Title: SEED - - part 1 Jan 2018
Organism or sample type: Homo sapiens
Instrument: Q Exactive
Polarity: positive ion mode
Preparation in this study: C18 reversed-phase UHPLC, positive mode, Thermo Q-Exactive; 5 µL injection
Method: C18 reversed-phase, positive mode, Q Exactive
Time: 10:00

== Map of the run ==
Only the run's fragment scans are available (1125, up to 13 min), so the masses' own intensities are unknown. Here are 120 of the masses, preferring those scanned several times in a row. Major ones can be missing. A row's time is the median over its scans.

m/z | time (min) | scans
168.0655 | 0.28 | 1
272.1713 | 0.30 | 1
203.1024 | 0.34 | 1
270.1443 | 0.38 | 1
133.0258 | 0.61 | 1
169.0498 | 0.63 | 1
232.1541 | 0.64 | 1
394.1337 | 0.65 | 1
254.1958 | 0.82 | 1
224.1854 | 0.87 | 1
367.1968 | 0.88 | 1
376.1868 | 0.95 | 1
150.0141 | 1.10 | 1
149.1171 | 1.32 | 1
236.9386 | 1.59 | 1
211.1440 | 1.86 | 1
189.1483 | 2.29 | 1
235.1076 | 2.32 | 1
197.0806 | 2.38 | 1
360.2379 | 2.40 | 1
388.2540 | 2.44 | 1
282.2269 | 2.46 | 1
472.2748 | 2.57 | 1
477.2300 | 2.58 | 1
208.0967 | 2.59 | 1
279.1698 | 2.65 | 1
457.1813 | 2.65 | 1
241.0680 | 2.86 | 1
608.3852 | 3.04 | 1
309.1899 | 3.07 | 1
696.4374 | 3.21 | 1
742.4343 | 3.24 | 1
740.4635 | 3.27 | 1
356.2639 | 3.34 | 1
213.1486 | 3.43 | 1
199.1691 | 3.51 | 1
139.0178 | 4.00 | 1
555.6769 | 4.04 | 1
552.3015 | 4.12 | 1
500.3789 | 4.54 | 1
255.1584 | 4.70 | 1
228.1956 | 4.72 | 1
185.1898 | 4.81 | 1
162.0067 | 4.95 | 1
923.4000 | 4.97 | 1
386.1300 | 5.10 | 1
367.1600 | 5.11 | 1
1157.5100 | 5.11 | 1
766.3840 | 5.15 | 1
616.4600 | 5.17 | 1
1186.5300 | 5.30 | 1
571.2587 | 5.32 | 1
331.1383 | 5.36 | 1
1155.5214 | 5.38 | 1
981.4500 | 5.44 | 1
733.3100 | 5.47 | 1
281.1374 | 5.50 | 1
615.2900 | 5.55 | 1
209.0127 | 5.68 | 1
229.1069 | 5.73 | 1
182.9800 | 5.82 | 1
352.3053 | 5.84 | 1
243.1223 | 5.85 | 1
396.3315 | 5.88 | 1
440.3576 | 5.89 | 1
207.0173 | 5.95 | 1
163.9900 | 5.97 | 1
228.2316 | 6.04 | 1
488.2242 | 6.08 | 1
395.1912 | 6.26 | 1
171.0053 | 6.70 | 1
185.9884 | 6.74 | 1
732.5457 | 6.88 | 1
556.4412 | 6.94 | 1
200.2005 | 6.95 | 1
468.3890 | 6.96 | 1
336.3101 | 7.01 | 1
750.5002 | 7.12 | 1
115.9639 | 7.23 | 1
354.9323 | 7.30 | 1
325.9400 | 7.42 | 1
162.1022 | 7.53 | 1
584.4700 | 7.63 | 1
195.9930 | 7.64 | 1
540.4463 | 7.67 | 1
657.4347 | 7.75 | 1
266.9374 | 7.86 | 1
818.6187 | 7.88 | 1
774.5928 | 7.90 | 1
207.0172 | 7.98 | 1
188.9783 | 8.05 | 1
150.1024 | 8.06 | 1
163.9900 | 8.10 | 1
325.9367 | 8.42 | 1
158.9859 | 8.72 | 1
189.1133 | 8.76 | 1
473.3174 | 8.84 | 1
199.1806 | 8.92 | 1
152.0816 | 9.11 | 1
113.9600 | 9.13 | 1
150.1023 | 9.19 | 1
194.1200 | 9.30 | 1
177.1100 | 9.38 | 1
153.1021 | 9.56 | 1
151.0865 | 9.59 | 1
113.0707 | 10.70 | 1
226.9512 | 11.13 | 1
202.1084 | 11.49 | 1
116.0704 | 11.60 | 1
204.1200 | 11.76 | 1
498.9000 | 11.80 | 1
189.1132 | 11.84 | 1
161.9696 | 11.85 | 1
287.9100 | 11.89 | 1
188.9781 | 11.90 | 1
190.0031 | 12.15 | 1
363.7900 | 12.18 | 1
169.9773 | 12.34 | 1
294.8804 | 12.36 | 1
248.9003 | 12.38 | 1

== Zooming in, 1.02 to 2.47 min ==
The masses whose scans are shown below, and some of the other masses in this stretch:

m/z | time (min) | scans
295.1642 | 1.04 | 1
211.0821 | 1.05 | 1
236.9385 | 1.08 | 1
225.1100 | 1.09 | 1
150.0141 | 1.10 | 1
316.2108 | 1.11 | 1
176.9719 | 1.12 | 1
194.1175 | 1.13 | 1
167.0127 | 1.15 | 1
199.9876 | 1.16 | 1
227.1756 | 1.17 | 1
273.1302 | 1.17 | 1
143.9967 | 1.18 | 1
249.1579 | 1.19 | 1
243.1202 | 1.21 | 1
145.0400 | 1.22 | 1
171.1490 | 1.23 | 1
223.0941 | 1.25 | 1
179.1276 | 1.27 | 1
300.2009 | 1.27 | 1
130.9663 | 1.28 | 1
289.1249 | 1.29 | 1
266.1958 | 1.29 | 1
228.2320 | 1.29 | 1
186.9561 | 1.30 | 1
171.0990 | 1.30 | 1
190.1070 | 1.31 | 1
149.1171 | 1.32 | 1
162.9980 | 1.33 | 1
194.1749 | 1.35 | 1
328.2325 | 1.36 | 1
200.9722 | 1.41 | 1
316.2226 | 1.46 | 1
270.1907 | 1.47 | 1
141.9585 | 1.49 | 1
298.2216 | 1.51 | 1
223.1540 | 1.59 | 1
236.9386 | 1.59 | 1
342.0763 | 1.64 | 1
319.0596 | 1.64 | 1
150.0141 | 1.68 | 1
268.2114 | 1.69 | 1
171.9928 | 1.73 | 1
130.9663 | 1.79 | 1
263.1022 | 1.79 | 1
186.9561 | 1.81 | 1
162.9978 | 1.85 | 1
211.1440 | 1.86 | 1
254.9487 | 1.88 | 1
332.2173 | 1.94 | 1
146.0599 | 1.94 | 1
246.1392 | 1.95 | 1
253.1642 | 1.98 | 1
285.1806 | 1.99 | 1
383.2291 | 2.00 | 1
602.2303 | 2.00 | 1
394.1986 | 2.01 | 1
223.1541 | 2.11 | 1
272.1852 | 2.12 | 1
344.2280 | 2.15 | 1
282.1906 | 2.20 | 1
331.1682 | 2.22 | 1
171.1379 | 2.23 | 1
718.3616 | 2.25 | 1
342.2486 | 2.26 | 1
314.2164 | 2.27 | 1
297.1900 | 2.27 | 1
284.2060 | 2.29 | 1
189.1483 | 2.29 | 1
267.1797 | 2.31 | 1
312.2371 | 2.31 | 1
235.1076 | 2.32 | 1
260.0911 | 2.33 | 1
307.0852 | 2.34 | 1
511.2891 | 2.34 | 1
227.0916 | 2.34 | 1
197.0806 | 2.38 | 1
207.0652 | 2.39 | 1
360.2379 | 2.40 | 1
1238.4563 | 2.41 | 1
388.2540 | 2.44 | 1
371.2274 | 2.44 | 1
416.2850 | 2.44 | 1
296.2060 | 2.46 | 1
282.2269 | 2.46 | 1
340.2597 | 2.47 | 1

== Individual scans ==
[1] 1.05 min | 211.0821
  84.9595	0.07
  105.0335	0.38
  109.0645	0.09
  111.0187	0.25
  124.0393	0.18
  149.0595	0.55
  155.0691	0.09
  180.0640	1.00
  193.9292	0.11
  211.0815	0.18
Tentative composition C8H11N4O3+. This spectrum alone may not be enough to confirm it. Estimated probability 0.82.
Assigned peaks:
211.0815 = C8H11N4O3+ precursor
180.0640 = C7H8N4O2+•
124.0393 = C6H6NO2+ (C2H5N3O lost)
111.0187 = C4H3N2O2+
Candidates for C8H10N4O3 [M+H]+, with the chance of each:
COn1c(=O)c2c(ncn2C)n(C)c1=O (in silico) (0.09)
1-methoxy-3,8-dimethyl-7H-purine-2,6-dione, COn1c(=O)c2[nH]c(C)nc2n(C)c1=O (0.03)
6-methoxy-1,4-dimethylpyrazolo[4,5-d]pyrimidine-5,7-dione, COn1c(=O)c2c(cnn2C)n(C)c1=O (0.03)
none of these (0.85)

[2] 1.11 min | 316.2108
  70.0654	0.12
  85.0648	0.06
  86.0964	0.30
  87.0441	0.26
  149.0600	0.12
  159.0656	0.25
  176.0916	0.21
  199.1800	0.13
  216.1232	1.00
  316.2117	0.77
C16H30NO5+; most likely C16H29NO5 as [M+H]+. No structure assigned. This scan alone may not settle the call. Estimated probability 0.91.
Assigned peaks:
316.2117 = C16H30NO5+ precursor
216.1232 = C10H18NO4+
176.0916 = C7H14NO4+
159.0656 = C7H11O4+
149.0600 = C9H9O2+
87.0441 = C4H7O2+
86.0964 = C5H12N+
85.0648 = C5H9O+
70.0654 = C4H8N+
Candidates for C16H29NO5 [M+H]+, with the chance of each:
COC(=O)CCC(=O)OCCN1C(C)(C)CC(O)CC1(C)C (0.44)
C=C(CC(=O)OC)OOCCN1C(C)(C)CC(O)CC1(C)C (0.05)
COC(=O)CCC(=O)OCCN1C(C)(C)CCC(O)C1(C)C (0.03)
none of these (0.48)

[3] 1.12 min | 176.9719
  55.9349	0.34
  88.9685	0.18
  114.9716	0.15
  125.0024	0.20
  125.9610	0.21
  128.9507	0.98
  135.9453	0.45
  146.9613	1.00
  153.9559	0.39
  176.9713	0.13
Likely inorganic or metal-containing ion. Estimated probability 0.80.

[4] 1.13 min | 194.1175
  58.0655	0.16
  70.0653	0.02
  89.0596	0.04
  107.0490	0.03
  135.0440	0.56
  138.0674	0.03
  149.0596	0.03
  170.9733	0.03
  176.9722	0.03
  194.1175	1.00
[M]+ of C11H16NO2; best candidate, uncertain: (4-carboxyphenyl)methyl-trimethylazanium, C[N+](C)(C)Cc1ccc(C(=O)O)cc1. Estimated probability 0.56.
Assigned peaks:
194.1175 = C11H16NO2+ precursor
149.0596 = C9H9O2+ (C2H7N lost)
135.0440 = C8H7O2+ (C3H9N lost)
107.0490 = C7H7O+ (C4H9NO lost)
58.0655 = C3H8N+
Candidates for C11H16NO2 [M]+, with the chance of each:
(4-carboxyphenyl)methyl-trimethylazanium, C[N+](C)(C)Cc1ccc(C(=O)O)cc1 (0.56)
(3-carboxyphenyl)methyl-trimethylazanium, C[N+](C)(C)Cc1cccc(C(=O)O)c1 (0.06)
none of these (0.38)

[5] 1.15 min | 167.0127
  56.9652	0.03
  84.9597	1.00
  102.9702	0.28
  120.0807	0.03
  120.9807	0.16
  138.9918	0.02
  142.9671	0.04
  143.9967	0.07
Likely inorganic or metal-containing ion. Estimated probability 0.80.

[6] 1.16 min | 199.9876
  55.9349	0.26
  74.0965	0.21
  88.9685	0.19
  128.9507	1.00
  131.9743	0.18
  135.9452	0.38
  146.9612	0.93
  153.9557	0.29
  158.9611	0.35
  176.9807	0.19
Likely inorganic or metal-containing ion. Estimated probability 0.80.

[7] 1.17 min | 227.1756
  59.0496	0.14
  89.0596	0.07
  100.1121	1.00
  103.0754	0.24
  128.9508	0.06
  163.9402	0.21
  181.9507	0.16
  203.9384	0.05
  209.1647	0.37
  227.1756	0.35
C12H23N2O2+; most likely C12H22N2O2 as [M+H]+. No structure assigned. Estimated probability 0.81.
Assigned peaks:
227.1756 = C12H23N2O2+ precursor
209.1647 = C12H21N2O+ (H2O lost)
103.0754 = C5H11O2+
100.1121 = C6H14N+
59.0496 = C3H7O+
Candidates for C12H22N2O2 [M+H]+, with the chance of each:
1,8-diazacyclotetradecane-2,7-dione, O=C1CCCCC(=O)NCCCCCCN1 (0.39)
none of these (0.61)

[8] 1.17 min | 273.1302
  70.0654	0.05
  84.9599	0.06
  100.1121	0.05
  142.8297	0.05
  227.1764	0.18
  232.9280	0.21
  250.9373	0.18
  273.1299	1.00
Fragments with one fitting formula: 70.0654 C4H8N+.

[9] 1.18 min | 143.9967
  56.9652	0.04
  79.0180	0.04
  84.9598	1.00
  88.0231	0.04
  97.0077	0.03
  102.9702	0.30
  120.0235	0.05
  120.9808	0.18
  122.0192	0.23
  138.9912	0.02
Likely inorganic or metal-containing ion. Estimated probability 0.80.

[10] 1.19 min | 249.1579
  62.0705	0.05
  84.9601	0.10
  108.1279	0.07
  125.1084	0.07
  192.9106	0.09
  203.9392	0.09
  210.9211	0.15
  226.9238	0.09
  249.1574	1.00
Elutes with scan 7, and the two masses fit one molecule, C12H22N2O2, as [M+H]+ there and [M+Na]+ here. That would make the ion C12H22N2NaO2+.

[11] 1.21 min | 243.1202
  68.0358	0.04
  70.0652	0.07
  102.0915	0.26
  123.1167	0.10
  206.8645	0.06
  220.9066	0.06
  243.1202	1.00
Fragments with one fitting formula: 102.0915 C5H12NO+, 70.0652 C4H8N+.

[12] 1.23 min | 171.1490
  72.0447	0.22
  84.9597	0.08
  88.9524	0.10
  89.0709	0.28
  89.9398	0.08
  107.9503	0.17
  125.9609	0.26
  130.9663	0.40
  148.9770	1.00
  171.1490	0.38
Tentative composition C9H19N2O+. Much of the strong signal is not assigned to this ion.

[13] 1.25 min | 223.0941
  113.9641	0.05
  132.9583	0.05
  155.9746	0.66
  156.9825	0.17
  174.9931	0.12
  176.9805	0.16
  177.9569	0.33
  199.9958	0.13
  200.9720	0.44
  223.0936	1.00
Tentative composition C10H16NaO4+. This ion alone may not settle the call. Much of the strong signal is not assigned to this ion.

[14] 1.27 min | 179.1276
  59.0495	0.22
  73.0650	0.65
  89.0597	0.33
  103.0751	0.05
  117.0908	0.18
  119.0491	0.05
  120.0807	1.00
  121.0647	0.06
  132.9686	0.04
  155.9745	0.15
Fragments with one fitting formula: 120.0807 C8H10N+, 89.0597 C4H9O2+, 73.0650 C4H9O+, 59.0495 C3H7O+.

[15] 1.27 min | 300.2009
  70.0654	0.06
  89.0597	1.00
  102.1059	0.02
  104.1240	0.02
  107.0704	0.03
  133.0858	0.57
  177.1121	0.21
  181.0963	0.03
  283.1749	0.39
[M+NH4]+ of C12H26O7; best candidate, uncertain: Hexaethylene glycol, OCCOCCOCCOCCOCCOCCO. Estimated probability 0.53.
Assigned peaks:
283.1749 = C12H27O7+ (NH3 lost)
133.0858 = C6H13O3+
89.0597 = C4H9O2+
Candidates for C12H26O7 [M+NH4]+, with the chance of each:
Hexaethylene glycol, OCCOCCOCCOCCOCCOCCO (0.53)
none of these (0.47)

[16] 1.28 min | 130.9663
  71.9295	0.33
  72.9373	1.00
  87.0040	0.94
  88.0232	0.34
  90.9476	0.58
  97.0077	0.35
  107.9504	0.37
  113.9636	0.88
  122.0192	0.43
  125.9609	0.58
Reads as iron adduct ion (FeC2H5NO2+). Estimated probability 0.97.

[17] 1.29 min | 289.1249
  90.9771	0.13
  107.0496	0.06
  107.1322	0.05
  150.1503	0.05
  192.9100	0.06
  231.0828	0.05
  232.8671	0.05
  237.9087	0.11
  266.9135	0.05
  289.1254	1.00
Ion formula C11H22NaO7+; adduct and structure open. This ion alone may not settle the call.

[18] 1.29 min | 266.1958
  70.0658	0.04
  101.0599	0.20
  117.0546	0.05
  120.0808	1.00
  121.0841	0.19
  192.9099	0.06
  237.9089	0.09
Tentative composition C12H28NO5+. This scan alone may not settle the call. Estimated probability 0.77.
Assigned peaks:
120.0808 = C8H10N+
117.0546 = C5H9O3+
101.0599 = C5H9O2+
70.0658 = C4H8N+

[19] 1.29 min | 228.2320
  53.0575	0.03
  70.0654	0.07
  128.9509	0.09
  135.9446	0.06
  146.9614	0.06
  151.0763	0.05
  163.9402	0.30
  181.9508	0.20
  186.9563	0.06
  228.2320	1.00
Likely inorganic or metal-containing ion. Estimated probability 0.80.

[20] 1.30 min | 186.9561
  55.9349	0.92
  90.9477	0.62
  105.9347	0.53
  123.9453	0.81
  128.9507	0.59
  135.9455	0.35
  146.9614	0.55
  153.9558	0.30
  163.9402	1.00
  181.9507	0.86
Likely inorganic or metal-containing ion. Estimated probability 0.80.

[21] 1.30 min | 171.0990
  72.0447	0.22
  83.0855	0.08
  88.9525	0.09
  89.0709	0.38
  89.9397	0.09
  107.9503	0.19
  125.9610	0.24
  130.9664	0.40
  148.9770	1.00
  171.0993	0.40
Ion formula C7H16NaO3+; adduct and structure open. This ion alone may not settle the call. Much of the strong signal is not assigned to this ion.

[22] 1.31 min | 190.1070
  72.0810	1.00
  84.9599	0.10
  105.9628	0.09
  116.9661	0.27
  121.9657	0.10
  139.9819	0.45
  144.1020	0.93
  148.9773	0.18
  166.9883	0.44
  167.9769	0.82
Ion formula C8H16NO4+; adduct and structure open. Much of the strong signal is not assigned to this ion.

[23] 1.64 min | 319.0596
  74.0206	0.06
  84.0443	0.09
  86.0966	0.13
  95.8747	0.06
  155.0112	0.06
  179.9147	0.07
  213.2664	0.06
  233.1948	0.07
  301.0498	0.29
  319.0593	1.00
Precursor loses H2O to 301.0498. Fragments with one fitting formula: 86.0966 C5H12N+, 84.0443 C4H6NO+. Ranked ion formulas (unconfirmed): C11H15N2O7S+, score 0.20.

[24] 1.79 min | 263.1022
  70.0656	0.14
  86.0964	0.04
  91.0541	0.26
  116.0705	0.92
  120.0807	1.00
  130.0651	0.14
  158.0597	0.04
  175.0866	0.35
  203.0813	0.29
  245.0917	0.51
[M+H]+ of C13H14N2O4; a weak lead is O=C(O)CC1NC(=O)C(Cc2ccccc2)NC1=O or something close to it. Estimated probability 0.66.
Assigned peaks:
245.0917 = C13H13N2O3+ (H2O lost)
203.0813 = C11H11N2O2+ (C2H4O2 lost)
175.0866 = C10H11N2O+ (C3H4O3 lost)
158.0597 = C10H8NO+
130.0651 = C9H8N+
120.0807 = C8H10N+
116.0705 = C5H10NO2+
91.0541 = C7H7+
70.0656 = C4H8N+

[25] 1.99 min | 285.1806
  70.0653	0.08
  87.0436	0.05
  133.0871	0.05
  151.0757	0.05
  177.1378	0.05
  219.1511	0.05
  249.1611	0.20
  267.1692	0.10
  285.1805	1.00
Tentative composition C14H25N2O4+. This ion alone may not settle the call. Estimated probability 0.71.
Assigned peaks:
285.1805 = C14H25N2O4+ precursor
267.1692 = C14H23N2O3+ (H2O lost)
249.1611 = C14H21N2O2+ (2 H2O lost)
177.1378 = C11H17N2+
151.0757 = C9H11O2+
87.0436 = C4H7O2+
70.0653 = C4H8N+

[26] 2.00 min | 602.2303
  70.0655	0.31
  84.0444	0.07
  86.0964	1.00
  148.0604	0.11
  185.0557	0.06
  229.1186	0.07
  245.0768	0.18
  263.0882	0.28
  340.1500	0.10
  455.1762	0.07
C24H36N5O13+; most likely C24H35N5O13 as [M+H]+. No structure assigned. Estimated probability 0.97.
Assigned peaks:
340.1500 = C15H22N3O6+
263.0882 = C9H15N2O7+
245.0768 = C9H13N2O6+
229.1186 = C10H17N2O4+
185.0557 = C7H9N2O4+
148.0604 = C5H10NO4+
86.0964 = C5H12N+
84.0444 = C4H6NO+
70.0655 = C4H8N+

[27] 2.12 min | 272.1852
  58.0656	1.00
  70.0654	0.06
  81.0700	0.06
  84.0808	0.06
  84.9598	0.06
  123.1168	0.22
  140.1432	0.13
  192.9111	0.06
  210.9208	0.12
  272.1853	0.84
C14H26NO4+; most likely C14H25NO4 as [M+H]+. No structure assigned. Estimated probability 0.94. Likely class: Fatty Acyls.
Assigned peaks:
272.1853 = C14H26NO4+ precursor
140.1432 = C9H18N+
123.1168 = C9H15+
84.0808 = C5H10N+
81.0700 = C6H9+
70.0654 = C4H8N+
58.0656 = C3H8N+
Candidates for C14H25NO4 [M+H]+, with the chance of each:
COC(=O)CCC(=O)OC1CC(C)(C)NC(C)(C)C1 (0.25)
CC1(C)CC(OC(=O)CCCC(=O)O)CC(C)(C)N1 (0.23)
CC(CC(=O)OC1CC(C)(C)NC(C)(C)C1)C(=O)O (0.04)
none of these (0.48)

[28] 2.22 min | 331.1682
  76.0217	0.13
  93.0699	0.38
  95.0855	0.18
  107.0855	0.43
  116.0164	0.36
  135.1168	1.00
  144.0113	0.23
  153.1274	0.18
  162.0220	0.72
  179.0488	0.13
Ion formula C15H27N2O4S+; adduct and structure open. Estimated probability 0.95.
Assigned peaks:
162.0220 = C5H8NO3S+
153.1274 = C10H17O+
144.0113 = C5H6NO2S+
135.1168 = C10H15+
116.0164 = C4H6NOS+
107.0855 = C8H11+
95.0855 = C7H11+
93.0699 = C7H9+
76.0217 = C2H6NS+

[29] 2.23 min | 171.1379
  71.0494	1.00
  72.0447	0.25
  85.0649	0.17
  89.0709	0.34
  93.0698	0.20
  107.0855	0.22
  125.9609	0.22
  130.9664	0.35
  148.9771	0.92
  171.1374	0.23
A weak lead: FA 10:1, C10H18O2, [M+H]+.

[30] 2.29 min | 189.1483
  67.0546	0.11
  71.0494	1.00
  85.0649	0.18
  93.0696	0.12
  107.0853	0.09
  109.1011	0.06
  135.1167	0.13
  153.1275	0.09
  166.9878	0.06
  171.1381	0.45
C10H21O3+; most likely C10H20O3 as [M+H]+. No structure assigned. Estimated probability 0.96.
Assigned peaks:
171.1381 = C10H19O2+ (H2O lost)
153.1275 = C10H17O+ (2 H2O lost)
135.1167 = C10H15+ (3 H2O lost)
109.1011 = C8H13+
107.0853 = C8H11+
93.0696 = C7H9+
85.0649 = C5H9O+
71.0494 = C4H7O+
67.0546 = C5H7+
Candidates for C10H20O3 [M+H]+, with the chance of each:
10-Hydroxydecanoic acid, O=C(O)CCCCCCCCCO (0.06)
2,6-Dimethyl-7-octene-2,3,6-triol, C=CC(C)(O)CCC(O)C(C)(C)O (0.04)
none of these (0.90)

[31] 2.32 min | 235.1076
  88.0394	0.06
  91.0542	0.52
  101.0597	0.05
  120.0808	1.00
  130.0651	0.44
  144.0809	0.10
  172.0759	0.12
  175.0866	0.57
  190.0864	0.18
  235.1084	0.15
Ion formula C12H15N2O3+; adduct and structure open. Estimated probability 0.99.
Assigned peaks:
235.1084 = C12H15N2O3+ precursor
190.0864 = C11H12NO2+ (CH3NO lost)
175.0866 = C10H11N2O+ (C2H4O2 lost)
172.0759 = C11H10NO+ (CH5NO2 lost)
144.0809 = C10H10N+ (C2H5NO3 lost)
130.0651 = C9H8N+
120.0808 = C8H10N+
101.0597 = C5H9O2+
91.0542 = C7H7+
88.0394 = C3H6NO2+

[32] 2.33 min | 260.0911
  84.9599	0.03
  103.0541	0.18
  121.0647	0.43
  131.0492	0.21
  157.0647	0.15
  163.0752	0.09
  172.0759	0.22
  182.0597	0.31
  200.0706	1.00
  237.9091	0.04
C14H14NO4+; most likely C14H13NO4 as [M+H]+. No structure assigned. Estimated probability 0.95. Likely class: Carboxylic acids and derivatives.
Assigned peaks:
200.0706 = C12H10NO2+ (C2H4O2 lost)
182.0597 = C12H8NO+ (C2H6O3 lost)
172.0759 = C11H10NO+ (C3H4O3 lost)
163.0752 = C10H11O2+ (C4H3NO2 lost)
157.0647 = C11H9O+
131.0492 = C9H7O+
121.0647 = C8H9O+
103.0541 = C8H7+
Candidates for C14H13NO4 [M+H]+, with the chance of each:
methyl 2-(2,5-dioxopyrrol-1-yl)-3-phenylpropanoate, COC(=O)C(Cc1ccccc1)N1C(=O)C=CC1=O (0.39)
none of these (0.61)

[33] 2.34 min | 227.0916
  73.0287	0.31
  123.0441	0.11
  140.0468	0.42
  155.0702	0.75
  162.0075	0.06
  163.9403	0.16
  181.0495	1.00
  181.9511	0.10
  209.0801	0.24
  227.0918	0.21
C11H15O5+; most likely C11H14O5 as [M+H]+. No structure assigned. Estimated probability 1.00.
Assigned peaks:
227.0918 = C11H15O5+ precursor
209.0801 = C11H13O4+ (H2O lost)
181.0495 = C9H9O4+ (C2H6O lost)
155.0702 = C8H11O3+ (C3H4O2 lost)
140.0468 = C7H8O3+•
123.0441 = C7H7O2+
73.0287 = C3H5O2+
Candidates for C11H14O5 [M+H]+, with the chance of each:
COc1cc(C(=O)CCO)cc(OC)c1O (0.34)
3-hydroxy-1-(3-hydroxy-4,5-dimethoxyphenyl)propan-1-one, COc1cc(C(=O)CCO)cc(O)c1OC (0.04)
none of these (0.62)

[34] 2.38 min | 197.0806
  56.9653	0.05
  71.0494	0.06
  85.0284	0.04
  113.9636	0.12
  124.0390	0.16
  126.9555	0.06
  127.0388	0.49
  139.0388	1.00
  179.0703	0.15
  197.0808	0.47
C10H13O4+; most likely C10H12O4 as [M+H]+. No structure assigned. Estimated probability 0.91.
Assigned peaks:
197.0808 = C10H13O4+ precursor
179.0703 = C10H11O3+ (H2O lost)
139.0388 = C7H7O3+ (C3H6O lost)
127.0388 = C6H7O3+ (C4H6O lost)
85.0284 = C4H5O2+
71.0494 = C4H7O+
Candidates for C10H12O4 [M+H]+, with the chance of each:
4-hydroxy-6-methyl-3-(3-oxobutyl)pyran-2-one, CC(=O)CCc1c(O)cc(C)oc1=O (0.44)
none of these (0.56)

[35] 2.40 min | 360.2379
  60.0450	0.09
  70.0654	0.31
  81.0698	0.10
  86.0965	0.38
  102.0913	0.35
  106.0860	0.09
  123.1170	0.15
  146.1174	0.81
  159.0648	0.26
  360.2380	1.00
C18H34NO6+; most likely C18H33NO6 as [M+H]+. No structure assigned. Estimated probability 0.94.
Assigned peaks:
360.2380 = C18H34NO6+ precursor
159.0648 = C7H11O4+
146.1174 = C7H16NO2+
123.1170 = C9H15+
106.0860 = C4H12NO2+
102.0913 = C5H12NO+
86.0965 = C5H12N+
81.0698 = C6H9+
70.0654 = C4H8N+
60.0450 = C2H6NO+
Candidates for C18H33NO6 [M+H]+, with the chance of each:
COC(=O)CCC(=O)OC1CC(C)(C)N(OCC(C)(C)O)C(C)(C)C1 (0.04)
CC(C)(O)CON1C(C)(C)CC(OC(=O)CCCC(=O)O)CC1(C)C (0.03)
CC1(C)CC(O)CC(C)(C)N1CCOCCOC(=O)CCCC(=O)O (in silico) (0.03)
none of these (0.90)

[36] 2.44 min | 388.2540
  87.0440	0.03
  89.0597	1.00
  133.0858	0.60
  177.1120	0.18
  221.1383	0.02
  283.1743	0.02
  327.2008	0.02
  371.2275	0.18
Best structure, with high confidence: Octaethylene glycol, OCCOCCOCCOCCOCCOCCOCCOCCO (C16H34O9, [M+NH4]+). Estimated probability 0.91.
Assigned peaks:
371.2275 = C16H35O9+ (NH3 lost)
177.1120 = C8H17O4+ (*CCOCCOCCOCCO)
133.0858 = C6H13O3+ (*CCOCCOCCO)
89.0597 = C4H9O2+ (*CCOCCO)
Candidates for C16H34O9 [M+NH4]+, with the chance of each:
Octaethylene glycol, OCCOCCOCCOCCOCCOCCOCCOCCO (0.91)
none of these (0.09)

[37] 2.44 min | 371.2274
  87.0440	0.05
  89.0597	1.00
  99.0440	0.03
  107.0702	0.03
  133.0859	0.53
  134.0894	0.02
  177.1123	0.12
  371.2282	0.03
Appears at about the same time as scan 36, and together they fit one molecule, C16H34O9, as [M+NH4]+ there and [M+H]+ here. So this ion is probably C16H35O9+.
Assigned peaks:
371.2282 = C16H35O9+ precursor
177.1123 = C8H17O4+
133.0859 = C6H13O3+
89.0597 = C4H9O2+
87.0440 = C4H7O2+

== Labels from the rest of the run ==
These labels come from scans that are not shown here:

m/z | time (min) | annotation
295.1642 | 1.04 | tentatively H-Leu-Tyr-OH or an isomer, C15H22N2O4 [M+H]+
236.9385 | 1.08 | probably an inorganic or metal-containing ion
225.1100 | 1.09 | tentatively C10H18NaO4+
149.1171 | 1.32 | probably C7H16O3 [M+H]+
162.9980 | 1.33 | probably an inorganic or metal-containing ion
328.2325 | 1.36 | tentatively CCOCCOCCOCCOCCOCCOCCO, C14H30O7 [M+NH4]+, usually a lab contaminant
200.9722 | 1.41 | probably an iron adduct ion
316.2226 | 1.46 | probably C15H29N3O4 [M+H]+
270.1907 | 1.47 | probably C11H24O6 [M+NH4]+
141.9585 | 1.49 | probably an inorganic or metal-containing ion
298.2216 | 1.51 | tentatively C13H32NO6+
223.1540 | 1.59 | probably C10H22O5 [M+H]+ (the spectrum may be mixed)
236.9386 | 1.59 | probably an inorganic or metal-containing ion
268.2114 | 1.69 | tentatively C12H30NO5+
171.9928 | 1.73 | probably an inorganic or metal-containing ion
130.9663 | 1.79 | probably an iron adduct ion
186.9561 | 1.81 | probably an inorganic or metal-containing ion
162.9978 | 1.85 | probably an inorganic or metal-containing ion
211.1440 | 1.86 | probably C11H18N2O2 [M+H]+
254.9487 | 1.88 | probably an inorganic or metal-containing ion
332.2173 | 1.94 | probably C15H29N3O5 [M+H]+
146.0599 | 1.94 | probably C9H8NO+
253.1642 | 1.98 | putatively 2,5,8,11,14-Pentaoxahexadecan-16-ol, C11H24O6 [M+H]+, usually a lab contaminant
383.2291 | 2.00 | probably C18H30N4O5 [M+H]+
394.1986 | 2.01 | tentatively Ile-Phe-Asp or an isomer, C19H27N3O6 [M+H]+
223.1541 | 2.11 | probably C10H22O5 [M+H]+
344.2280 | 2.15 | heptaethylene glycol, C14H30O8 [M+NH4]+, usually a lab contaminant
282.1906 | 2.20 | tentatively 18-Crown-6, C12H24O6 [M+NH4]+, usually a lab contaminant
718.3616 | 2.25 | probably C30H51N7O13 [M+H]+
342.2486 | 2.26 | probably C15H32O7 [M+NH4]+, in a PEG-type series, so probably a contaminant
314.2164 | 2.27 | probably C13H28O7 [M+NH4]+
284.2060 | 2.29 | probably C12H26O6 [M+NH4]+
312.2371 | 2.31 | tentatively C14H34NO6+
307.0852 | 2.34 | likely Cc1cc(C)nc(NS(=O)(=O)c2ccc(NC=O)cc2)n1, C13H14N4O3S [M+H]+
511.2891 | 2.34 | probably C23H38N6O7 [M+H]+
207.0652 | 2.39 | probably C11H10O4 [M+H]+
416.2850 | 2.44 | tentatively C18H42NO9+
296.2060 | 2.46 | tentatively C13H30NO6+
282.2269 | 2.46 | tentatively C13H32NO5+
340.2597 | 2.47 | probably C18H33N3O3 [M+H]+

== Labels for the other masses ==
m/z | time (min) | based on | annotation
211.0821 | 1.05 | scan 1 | tentatively C8H11N4O3+
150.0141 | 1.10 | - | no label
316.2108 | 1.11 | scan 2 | probably C16H29NO5 [M+H]+
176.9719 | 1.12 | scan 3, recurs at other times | probably an inorganic or metal-containing ion (perhaps background, or a peak's tail)
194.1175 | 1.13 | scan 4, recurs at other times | tentatively (4-carboxyphenyl)methyl-trimethylazanium, C11H16NO2 [M]+, usually a lab contaminant (perhaps background, or a peak's tail)
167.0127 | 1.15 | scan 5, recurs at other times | probably an inorganic or metal-containing ion (perhaps background, or a peak's tail)
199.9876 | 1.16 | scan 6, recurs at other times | probably an inorganic or metal-containing ion (perhaps background, or a peak's tail)
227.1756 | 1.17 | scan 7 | probably C12H22N2O2 [M+H]+
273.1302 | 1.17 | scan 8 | no label
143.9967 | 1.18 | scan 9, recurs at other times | probably an inorganic or metal-containing ion (perhaps background, or a peak's tail)
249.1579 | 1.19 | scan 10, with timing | probably [M+Na]+ of the molecule that gives 227.1756 (C12H22N2O2)
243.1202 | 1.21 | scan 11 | no label
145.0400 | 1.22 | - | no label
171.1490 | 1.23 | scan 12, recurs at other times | tentatively C9H19N2O+ (the spectrum may be mixed) (perhaps background, or a peak's tail)
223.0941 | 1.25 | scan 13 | tentatively C10H16NaO4+ (the spectrum may be mixed)
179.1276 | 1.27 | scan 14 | no label
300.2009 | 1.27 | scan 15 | tentatively Hexaethylene glycol, C12H26O7 [M+NH4]+, usually a lab contaminant
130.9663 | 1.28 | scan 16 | probably an iron adduct ion
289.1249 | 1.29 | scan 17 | probably C11H22NaO7+
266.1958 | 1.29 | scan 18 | tentatively C12H28NO5+
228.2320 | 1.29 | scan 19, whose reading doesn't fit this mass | no label
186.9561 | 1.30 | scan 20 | probably an inorganic or metal-containing ion
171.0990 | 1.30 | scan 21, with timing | probably [M+Na]+ of the molecule that gives 149.1171 (C7H16O3)
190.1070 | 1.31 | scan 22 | probably C8H16NO4+ (the spectrum may be mixed)
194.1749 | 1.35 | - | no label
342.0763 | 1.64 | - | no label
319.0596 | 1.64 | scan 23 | no label
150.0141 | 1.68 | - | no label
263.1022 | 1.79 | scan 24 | tentatively O=C(O)CC1NC(=O)C(Cc2ccccc2)NC1=O or an isomer, C13H14N2O4 [M+H]+
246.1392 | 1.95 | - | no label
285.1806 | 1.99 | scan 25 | tentatively C14H25N2O4+
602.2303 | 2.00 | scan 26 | probably C24H35N5O13 [M+H]+
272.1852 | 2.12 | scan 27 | probably C14H25NO4 [M+H]+
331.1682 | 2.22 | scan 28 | C15H27N2O4S+
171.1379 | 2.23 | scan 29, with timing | tentatively FA 10:1, C10H18O2 [M+H]+, though it may just be [M+H-H2O]+ of the molecule that gives 189.1483 (C10H20O3)
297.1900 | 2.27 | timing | probably [M+H]+ of the molecule that gives 314.2164 (C13H28O7)
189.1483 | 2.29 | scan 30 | probably C10H20O3 [M+H]+
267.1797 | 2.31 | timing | probably [M+H]+ of the molecule that gives 284.2060 (C12H26O6)
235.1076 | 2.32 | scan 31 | C12H15N2O3+
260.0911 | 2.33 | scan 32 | probably C14H13NO4 [M+H]+
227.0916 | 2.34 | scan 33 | probably C11H14O5 [M+H]+
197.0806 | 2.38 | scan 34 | probably C10H12O4 [M+H]+
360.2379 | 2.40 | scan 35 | probably C18H33NO6 [M+H]+
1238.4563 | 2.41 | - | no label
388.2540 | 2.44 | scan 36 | Octaethylene glycol, C16H34O9 [M+NH4]+, usually a lab contaminant
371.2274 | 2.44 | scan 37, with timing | probably [M+H]+ of the molecule that gives 388.2540 (Octaethylene glycol), usually a lab contaminant

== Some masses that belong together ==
- At 1.17 min, 2 masses probably come from one molecule, C12H22N2O2: 227.1756 [M+H]+ and 249.1579 [M+Na]+.
- At 1.32 min, 2 masses probably come from one molecule, C7H16O3: 149.1171 [M+H]+ and 171.0990 [M+Na]+.
- At 2.27 min, 2 masses probably come from one molecule, C13H28O7: 314.2164 [M+NH4]+ and 297.1900 [M+H]+.
- At 2.29 min, 2 masses probably come from one molecule, C12H26O6: 284.2060 [M+NH4]+ and 267.1797 [M+H]+.
- At 2.44 min, 2 masses probably come from one molecule, Octaethylene glycol (C16H34O9), usually a lab contaminant: 388.2540 [M+NH4]+ and 371.2274 [M+H]+.